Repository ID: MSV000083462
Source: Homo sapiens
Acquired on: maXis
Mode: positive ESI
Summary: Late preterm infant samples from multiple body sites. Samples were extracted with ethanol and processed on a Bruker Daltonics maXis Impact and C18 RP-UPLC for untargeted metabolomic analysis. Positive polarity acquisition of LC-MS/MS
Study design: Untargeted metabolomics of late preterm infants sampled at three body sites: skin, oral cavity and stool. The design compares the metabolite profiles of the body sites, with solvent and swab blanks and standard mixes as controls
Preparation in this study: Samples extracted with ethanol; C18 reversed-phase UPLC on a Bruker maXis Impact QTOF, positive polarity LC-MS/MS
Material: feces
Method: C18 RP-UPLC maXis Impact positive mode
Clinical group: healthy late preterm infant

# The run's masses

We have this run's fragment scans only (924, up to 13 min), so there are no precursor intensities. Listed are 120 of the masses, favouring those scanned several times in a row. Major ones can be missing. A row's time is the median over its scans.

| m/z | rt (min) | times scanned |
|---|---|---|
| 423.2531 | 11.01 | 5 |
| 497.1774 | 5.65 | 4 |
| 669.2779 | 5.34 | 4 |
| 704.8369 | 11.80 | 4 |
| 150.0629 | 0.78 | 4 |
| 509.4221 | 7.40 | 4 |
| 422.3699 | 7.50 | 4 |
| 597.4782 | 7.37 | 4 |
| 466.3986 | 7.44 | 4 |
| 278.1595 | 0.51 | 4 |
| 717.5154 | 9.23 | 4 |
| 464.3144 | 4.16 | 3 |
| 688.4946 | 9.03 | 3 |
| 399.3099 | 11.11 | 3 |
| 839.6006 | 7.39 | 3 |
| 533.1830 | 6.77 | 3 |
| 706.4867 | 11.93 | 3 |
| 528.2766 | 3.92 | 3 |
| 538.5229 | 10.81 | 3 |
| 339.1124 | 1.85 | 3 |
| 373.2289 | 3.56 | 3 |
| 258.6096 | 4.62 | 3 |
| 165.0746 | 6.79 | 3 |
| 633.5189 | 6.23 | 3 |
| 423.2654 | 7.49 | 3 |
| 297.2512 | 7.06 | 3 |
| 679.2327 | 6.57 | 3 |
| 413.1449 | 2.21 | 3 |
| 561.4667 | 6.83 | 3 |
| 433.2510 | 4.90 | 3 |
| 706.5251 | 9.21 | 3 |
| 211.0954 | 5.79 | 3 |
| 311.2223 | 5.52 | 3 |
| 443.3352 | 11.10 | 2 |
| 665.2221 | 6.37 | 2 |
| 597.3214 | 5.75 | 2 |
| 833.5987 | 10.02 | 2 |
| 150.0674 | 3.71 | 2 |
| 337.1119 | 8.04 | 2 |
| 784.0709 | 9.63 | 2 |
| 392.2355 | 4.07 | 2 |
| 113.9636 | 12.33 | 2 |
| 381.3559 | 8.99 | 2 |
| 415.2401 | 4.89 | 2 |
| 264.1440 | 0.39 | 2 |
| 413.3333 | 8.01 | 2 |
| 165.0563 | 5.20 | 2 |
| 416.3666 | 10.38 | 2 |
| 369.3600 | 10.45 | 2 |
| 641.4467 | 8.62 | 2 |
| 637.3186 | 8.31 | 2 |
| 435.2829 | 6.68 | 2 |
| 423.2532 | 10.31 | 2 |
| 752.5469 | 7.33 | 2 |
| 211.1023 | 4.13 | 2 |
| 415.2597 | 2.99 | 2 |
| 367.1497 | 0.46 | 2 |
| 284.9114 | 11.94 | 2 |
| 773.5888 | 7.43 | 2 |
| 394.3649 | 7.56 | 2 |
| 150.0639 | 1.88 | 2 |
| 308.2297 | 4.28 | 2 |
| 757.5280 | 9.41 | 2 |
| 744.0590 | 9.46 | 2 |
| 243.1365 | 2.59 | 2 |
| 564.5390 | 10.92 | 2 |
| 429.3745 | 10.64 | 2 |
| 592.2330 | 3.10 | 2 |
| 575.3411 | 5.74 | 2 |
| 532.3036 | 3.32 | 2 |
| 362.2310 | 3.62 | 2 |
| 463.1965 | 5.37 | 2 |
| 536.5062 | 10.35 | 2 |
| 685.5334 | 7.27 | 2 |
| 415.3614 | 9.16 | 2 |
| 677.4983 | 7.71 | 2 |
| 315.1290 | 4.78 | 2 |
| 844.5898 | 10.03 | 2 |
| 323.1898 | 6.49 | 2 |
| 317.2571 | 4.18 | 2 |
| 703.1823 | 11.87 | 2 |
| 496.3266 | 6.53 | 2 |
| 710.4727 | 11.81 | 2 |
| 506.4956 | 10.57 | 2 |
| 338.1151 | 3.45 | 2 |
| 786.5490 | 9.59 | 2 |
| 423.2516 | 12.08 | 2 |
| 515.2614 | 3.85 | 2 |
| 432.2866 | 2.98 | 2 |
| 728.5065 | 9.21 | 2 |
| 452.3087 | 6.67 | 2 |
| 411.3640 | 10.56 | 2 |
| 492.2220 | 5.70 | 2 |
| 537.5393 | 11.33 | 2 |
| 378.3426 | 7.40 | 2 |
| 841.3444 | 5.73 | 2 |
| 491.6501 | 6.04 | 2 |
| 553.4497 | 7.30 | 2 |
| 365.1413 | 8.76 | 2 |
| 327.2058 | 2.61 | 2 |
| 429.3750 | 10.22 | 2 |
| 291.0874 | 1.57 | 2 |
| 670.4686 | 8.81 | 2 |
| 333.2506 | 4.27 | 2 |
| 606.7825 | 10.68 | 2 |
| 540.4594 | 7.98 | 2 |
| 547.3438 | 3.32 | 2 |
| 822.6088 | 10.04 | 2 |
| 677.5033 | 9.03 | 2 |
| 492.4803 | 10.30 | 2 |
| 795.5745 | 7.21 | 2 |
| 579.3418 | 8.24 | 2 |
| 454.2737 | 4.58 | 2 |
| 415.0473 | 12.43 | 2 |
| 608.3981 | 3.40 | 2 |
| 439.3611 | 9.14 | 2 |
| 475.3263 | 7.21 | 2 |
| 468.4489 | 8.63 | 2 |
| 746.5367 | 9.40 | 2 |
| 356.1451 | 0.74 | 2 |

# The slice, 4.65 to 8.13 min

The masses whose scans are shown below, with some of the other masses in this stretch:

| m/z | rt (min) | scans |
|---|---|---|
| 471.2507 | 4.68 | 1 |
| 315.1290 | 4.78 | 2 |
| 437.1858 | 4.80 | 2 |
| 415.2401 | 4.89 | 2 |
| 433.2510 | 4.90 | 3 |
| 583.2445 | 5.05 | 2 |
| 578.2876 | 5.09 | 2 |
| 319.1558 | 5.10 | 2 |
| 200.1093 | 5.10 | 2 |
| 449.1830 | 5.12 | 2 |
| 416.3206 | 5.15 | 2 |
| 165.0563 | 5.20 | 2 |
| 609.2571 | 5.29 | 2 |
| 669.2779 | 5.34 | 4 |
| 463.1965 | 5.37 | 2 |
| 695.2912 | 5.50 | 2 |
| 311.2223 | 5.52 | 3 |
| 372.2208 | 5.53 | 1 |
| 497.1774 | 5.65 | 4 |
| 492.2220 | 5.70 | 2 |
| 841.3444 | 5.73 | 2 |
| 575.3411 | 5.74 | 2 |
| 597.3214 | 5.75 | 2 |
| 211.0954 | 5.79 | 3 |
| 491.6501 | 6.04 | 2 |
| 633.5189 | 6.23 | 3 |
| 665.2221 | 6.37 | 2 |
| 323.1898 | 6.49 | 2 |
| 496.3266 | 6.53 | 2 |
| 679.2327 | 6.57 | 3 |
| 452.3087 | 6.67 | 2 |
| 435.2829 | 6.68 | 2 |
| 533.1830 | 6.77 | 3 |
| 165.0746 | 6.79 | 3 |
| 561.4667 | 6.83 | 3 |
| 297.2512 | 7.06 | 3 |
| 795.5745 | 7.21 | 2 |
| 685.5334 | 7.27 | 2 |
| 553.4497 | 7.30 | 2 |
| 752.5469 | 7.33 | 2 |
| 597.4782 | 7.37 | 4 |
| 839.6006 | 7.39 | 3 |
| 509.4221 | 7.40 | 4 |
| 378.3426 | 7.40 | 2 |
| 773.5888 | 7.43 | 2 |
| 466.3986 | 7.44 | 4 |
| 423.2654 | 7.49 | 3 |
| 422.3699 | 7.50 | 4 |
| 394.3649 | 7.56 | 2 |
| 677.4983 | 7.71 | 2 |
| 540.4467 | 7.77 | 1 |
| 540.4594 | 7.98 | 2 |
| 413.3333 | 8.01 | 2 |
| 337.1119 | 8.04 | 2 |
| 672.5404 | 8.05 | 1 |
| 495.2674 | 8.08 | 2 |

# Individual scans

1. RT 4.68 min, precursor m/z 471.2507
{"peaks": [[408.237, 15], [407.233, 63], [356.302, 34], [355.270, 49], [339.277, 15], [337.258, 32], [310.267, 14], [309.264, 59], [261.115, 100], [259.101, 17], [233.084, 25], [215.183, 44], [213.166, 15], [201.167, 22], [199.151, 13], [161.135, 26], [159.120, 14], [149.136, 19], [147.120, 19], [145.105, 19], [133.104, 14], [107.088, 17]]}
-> Tentative composition C26H40NaO4S+. This ion alone may not settle the call.
Fragment ions:
- 309.264: C20H37S+
- 201.167: C12H25S+
- 159.120: C9H19S+
- 147.120: C8H19S+
- 145.105: C8H17S+
- 133.104: C7H17S+

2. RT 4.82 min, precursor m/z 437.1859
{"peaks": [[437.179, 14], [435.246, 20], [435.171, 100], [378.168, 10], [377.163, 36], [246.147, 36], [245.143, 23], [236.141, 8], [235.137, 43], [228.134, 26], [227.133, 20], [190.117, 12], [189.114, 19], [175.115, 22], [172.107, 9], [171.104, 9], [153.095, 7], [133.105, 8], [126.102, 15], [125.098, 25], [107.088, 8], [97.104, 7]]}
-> C20H30NaO9+; most likely C20H30O9 as [M+Na]+. No structure assigned. Much of the strong signal is not assigned to this ion.

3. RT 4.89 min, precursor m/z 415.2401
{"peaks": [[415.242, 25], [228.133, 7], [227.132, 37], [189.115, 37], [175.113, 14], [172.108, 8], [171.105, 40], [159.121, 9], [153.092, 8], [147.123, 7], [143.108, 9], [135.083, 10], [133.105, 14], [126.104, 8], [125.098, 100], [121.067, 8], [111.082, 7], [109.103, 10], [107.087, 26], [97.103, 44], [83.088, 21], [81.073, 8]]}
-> Tentative composition C21H35O8+.
Fragment ions:
- 189.115: C9H17O4+
- 175.113: C12H15O+
- 153.092: C9H13O2+
- 143.108: C8H15O2+
- 135.083: C9H11O+
- 125.098: C8H13O+
- 111.082: C7H11O+
- 109.103: C8H13+
- 107.087: C8H11+
- 97.103: C7H13+

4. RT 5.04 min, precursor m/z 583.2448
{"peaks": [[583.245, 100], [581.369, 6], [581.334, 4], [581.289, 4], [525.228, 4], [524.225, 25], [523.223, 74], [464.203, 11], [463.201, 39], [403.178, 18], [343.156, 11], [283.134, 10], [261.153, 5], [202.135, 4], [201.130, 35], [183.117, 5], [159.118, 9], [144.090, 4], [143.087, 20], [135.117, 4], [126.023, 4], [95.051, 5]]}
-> Tentative composition C26H40NaO13+. A better scan would help confirm this.
Fragment ions:
- 403.178: C20H28NaO7+
- 343.156: C18H24NaO5+
- 201.130: C14H17O+
- 159.118: C12H15+
- 143.087: C11H11+
- 135.117: C10H15+
- 95.051: C6H7O+

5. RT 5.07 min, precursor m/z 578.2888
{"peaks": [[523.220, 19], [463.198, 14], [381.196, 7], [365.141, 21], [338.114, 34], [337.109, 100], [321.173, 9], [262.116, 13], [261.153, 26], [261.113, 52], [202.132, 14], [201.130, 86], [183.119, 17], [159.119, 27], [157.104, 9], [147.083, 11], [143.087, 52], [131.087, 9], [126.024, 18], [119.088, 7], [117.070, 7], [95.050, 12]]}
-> Tentative composition C26H44NO13+. A better scan would help confirm this.
Fragment ions:
- 463.198: C24H31O9+
- 365.141: C15H25O10+
- 321.173: C18H25O5+
- 261.113: C15H17O4+
- 201.130: C14H17O+
- 183.119: C14H15+
- 159.119: C12H15+
- 147.083: C10H11O+
- 143.087: C11H11+
- 131.087: C10H11+
- 117.070: C9H9+
- 95.050: C6H7O+

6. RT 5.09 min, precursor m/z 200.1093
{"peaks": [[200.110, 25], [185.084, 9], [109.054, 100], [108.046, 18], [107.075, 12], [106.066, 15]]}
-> C13H14NO+; most likely C13H13NO as [M+H]+. No structure assigned. A better scan would help confirm this.
Fragment ions:
- 200.110: precursor
- 108.046: C6H6NO+
- 106.066: C7H8N+

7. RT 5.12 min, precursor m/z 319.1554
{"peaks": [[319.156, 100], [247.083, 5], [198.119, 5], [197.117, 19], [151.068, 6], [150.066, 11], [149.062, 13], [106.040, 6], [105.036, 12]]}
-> Tentative composition C16H24NaO5+. A better scan would help confirm this.

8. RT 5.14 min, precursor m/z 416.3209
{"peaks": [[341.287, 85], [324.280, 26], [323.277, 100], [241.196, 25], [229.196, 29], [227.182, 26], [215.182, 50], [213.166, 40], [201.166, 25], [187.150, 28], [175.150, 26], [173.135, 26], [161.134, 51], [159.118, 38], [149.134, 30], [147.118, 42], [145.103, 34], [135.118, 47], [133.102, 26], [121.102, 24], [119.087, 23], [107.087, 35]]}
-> [M+H-H2O]+ of C26H43NO4; probably Glycolithocholic acid, CC(CCC(=O)NCC(=O)O)C1CCC2C3CCC4CC(O)CCC4(C)C3CCC12C or a near isomer. Likely class: Steroids and steroid derivatives. A better scan would help confirm this.
Possible structures for C26H43NO4 [M+H-H2O]+ (probability):
- Glycolithocholic acid, CC(CCC(=O)NCC(=O)O)C1CCC2C3CCC4CC(O)CCC4(C)C3CCC12C (0.18)
- none of these (0.82)
Fragment ions:
- 341.287: C24H37O+
- 323.277: C24H35+
- 241.196: C18H25+
- 229.196: C17H25+
- 227.182: C17H23+
- 215.182: C16H23+
- 213.166: C16H21+
- 201.166: C15H21+
- 187.150: C14H19+
- 175.150: C13H19+
- 161.134: C12H17+
- 159.118: C12H15+
- 149.134: C11H17+
- 147.118: C11H15+
- 145.103: C11H13+
- 135.118: C10H15+
- 133.102: C10H13+
- 121.102: C9H13+
- 119.087: C9H11+
- 107.087: C8H11+

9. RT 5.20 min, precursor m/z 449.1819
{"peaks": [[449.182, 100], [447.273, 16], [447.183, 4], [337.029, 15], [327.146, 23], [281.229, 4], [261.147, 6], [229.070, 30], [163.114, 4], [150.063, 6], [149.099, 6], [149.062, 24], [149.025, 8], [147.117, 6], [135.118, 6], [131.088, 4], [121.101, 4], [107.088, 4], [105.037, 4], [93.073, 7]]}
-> Tentative composition C21H30NaO9+. A better scan would help confirm this.
Fragment ions:
- 449.182: precursor
- 149.062: C9H9O2+
- 149.025: C8H5O3+
- 147.117: C11H15+
- 135.118: C10H15+
- 131.088: C10H11+
- 121.101: C9H13+
- 107.088: C8H11+

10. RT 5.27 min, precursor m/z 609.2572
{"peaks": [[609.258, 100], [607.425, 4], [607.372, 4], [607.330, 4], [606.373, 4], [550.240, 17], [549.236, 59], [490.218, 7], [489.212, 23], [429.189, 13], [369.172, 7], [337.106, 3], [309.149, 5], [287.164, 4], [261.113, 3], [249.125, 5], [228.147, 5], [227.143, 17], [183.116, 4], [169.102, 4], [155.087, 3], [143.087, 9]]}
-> C28H42NaO13+; most likely C28H42O13 as [M+Na]+. No structure assigned. A better scan would help confirm this.
Fragment ions:
- 609.258: precursor
- 429.189: C22H30NaO7+
- 369.172: C20H26NaO5+
- 169.102: C13H13+
- 155.087: C12H11+
- 143.087: C11H11+

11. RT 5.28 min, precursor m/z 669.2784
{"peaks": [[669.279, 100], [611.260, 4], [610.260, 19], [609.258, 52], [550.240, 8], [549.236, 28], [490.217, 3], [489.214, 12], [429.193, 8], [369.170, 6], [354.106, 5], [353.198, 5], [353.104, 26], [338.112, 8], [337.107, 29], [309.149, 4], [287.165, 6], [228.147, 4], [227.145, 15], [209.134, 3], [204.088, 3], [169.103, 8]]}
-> Tentative composition C30H46NaO15+.
Fragment ions:
- 669.279: precursor
- 489.214: C24H34NaO9+
- 429.193: C22H30NaO7+
- 369.170: C20H26NaO5+
- 227.145: C16H19O+
- 209.134: C16H17+
- 169.103: C13H13+

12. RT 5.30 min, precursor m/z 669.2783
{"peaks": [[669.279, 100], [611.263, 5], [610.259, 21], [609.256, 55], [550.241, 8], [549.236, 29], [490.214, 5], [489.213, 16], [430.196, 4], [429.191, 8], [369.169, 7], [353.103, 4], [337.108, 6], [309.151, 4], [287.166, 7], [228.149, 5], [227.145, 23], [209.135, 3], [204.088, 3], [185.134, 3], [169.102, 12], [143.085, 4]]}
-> Tentative composition C30H46NaO15+. A better scan would help confirm this.
Fragment ions:
- 669.279: precursor
- 489.213: C24H34NaO9+
- 429.191: C22H30NaO7+
- 369.169: C20H26NaO5+
- 227.145: C16H19O+
- 209.135: C16H17+
- 185.134: C14H17+
- 169.102: C13H13+

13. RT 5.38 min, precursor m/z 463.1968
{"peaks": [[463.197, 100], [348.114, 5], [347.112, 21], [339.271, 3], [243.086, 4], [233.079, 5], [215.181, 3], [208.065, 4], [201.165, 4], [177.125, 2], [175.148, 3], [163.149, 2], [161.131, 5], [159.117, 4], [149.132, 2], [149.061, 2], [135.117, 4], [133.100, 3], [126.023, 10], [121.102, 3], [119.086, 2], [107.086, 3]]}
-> Tentative composition C22H32NaO9+. A better scan would help confirm this.
Fragment ions:
- 463.197: precursor
- 347.112: C16H20NaO7+
- 215.181: C16H23+
- 201.165: C15H21+
- 177.125: C10H18NaO+
- 163.149: C12H19+
- 159.117: C12H15+
- 149.061: C9H9O2+
- 135.117: C10H15+
- 121.102: C9H13+
- 119.086: C9H11+
- 107.086: C8H11+

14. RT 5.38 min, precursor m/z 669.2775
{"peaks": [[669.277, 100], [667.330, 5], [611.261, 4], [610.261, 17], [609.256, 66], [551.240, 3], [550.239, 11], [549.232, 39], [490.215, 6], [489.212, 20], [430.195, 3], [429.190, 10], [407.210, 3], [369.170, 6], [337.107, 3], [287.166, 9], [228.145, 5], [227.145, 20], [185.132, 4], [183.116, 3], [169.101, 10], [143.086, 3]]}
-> Tentative composition C30H46NaO15+. A better scan would help confirm this.
Fragment ions:
- 669.277: precursor
- 489.212: C24H34NaO9+
- 429.190: C22H30NaO7+
- 369.170: C20H26NaO5+
- 287.166: C18H23O3+
- 227.145: C16H19O+
- 143.086: C11H11+

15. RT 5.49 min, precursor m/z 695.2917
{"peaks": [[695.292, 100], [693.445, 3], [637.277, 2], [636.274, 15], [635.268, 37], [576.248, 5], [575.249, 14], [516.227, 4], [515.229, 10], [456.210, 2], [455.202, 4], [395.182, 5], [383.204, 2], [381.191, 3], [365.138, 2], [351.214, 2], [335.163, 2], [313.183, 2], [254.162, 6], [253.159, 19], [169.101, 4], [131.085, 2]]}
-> Tentative composition C32H48NaO15+. A better scan would help confirm this.
Fragment ions:
- 695.292: precursor
- 635.268: C30H44NaO13+
- 515.229: C26H36NaO9+
- 455.202: C24H32NaO7+
- 395.182: C22H28NaO5+
- 313.183: C20H25O3+

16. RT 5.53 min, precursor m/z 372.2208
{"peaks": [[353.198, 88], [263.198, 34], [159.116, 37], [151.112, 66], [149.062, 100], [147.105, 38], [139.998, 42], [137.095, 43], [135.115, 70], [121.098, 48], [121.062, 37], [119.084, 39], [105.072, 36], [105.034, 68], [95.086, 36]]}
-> Tentative composition C19H34NO4S+. A better scan would help confirm this.
Fragment ions:
- 159.116: C12H15+
- 151.112: C10H15O+
- 137.095: C9H13O+
- 105.072: C8H9+
- 105.034: C7H5O+
- 95.086: C7H11+

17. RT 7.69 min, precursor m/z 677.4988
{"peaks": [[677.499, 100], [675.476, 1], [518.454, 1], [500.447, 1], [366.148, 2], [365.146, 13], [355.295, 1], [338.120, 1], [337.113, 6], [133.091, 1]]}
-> Tentative composition C40H69O8+. This ion alone may not settle the call.

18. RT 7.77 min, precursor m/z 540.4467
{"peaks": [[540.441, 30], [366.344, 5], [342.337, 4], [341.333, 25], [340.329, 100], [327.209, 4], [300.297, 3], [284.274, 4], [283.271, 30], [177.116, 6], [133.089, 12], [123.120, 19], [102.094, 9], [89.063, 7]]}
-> Tentative composition C28H62NO8+. A better scan would help confirm this.

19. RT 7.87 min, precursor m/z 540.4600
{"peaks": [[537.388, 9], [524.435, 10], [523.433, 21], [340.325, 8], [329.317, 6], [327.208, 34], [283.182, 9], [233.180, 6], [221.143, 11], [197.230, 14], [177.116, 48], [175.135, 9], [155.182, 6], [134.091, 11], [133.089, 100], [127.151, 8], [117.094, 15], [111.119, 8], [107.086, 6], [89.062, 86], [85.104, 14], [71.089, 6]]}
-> Tentative composition C32H62NO5+. A better scan would help confirm this.
Fragment ions:
- 523.433: C32H59O5+
- 340.325: C21H42NO2+
- 175.135: C9H19O3+
- 111.119: C8H15+
- 107.086: C8H11+

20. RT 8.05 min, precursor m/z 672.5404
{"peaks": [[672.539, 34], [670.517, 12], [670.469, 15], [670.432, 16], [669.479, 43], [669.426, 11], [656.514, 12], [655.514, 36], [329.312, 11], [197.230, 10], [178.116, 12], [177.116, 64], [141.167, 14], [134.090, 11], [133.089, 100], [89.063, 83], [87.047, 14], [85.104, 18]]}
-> Tentative composition C38H74NO8+. A better scan would help confirm this.

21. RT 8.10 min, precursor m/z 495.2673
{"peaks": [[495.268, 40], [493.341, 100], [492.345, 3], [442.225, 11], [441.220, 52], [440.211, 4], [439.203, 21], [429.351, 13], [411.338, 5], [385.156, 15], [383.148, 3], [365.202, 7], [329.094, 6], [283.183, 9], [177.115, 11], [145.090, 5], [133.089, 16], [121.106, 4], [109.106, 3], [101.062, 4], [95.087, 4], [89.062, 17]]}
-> Tentative composition C30H40O4P+. A better scan would help confirm this.

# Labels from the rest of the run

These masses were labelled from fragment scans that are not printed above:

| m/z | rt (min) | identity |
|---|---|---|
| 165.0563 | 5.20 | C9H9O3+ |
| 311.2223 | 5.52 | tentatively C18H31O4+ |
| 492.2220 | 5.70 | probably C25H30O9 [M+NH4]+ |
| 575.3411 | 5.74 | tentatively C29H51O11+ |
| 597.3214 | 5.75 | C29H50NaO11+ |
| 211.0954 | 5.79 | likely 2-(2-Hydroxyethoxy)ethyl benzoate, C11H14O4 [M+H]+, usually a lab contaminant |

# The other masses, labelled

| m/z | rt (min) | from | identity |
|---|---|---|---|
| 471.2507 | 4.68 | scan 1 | tentatively C26H40NaO4S+ |
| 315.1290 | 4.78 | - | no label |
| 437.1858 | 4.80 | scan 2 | probably C20H30O9 [M+Na]+ (the spectrum may be mixed) |
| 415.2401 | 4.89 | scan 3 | tentatively C21H35O8+ |
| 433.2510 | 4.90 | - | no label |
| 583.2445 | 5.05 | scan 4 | tentatively C26H40NaO13+ |
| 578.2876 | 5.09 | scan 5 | tentatively C26H44NO13+ |
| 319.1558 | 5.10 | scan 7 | tentatively C16H24NaO5+ |
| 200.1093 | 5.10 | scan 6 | probably C13H13NO [M+H]+ |
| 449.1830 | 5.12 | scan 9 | tentatively C21H30NaO9+ |
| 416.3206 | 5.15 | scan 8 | likely Glycolithocholic acid or an isomer, C26H43NO4 [M+H-H2O]+ |
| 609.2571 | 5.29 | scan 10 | probably C28H42O13 [M+Na]+ |
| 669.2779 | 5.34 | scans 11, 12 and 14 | tentatively C30H46NaO15+ |
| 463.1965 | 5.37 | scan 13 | tentatively C22H32NaO9+ |
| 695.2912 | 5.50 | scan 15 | tentatively C32H48NaO15+ |
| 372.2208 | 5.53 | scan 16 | tentatively C19H34NO4S+ |
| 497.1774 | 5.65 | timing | probably [M+Na]+ of the molecule that gives 492.2220 (C25H30O9) |
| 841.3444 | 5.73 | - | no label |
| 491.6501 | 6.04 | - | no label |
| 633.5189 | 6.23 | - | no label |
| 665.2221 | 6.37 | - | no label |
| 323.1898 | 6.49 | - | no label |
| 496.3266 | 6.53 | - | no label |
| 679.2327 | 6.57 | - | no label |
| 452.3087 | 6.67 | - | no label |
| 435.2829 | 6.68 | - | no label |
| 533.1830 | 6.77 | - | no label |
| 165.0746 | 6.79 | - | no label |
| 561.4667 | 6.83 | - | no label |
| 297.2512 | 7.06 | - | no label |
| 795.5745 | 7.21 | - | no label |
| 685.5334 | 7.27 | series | probably a PEG-type polymer or detergent, one of a series with steps of C2H4O |
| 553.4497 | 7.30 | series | probably a PEG-type polymer or detergent, one of a series with steps of C2H4O |
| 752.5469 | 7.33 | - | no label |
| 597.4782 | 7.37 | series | probably a PEG-type polymer or detergent, one of a series with steps of C2H4O |
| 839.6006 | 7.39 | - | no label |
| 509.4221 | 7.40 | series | probably a PEG-type polymer or detergent, one of a series with steps of C2H4O |
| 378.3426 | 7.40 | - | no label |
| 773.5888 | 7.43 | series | probably a PEG-type polymer or detergent, one of a series with steps of C2H4O |
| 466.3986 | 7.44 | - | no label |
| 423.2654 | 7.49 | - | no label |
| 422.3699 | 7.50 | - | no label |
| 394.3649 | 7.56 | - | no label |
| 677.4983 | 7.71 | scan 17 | tentatively C40H69O8+ |
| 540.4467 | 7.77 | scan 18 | tentatively C28H62NO8+ |
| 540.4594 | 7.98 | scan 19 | tentatively C32H62NO5+ |
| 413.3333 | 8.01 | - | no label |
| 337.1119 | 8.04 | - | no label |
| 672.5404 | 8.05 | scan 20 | tentatively C38H74NO8+ |
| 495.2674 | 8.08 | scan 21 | tentatively C30H40O4P+ |

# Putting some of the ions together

- At 5.70 min, 2 masses probably come from one molecule, C25H30O9: 492.2220 [M+NH4]+ and 497.1774 [M+Na]+.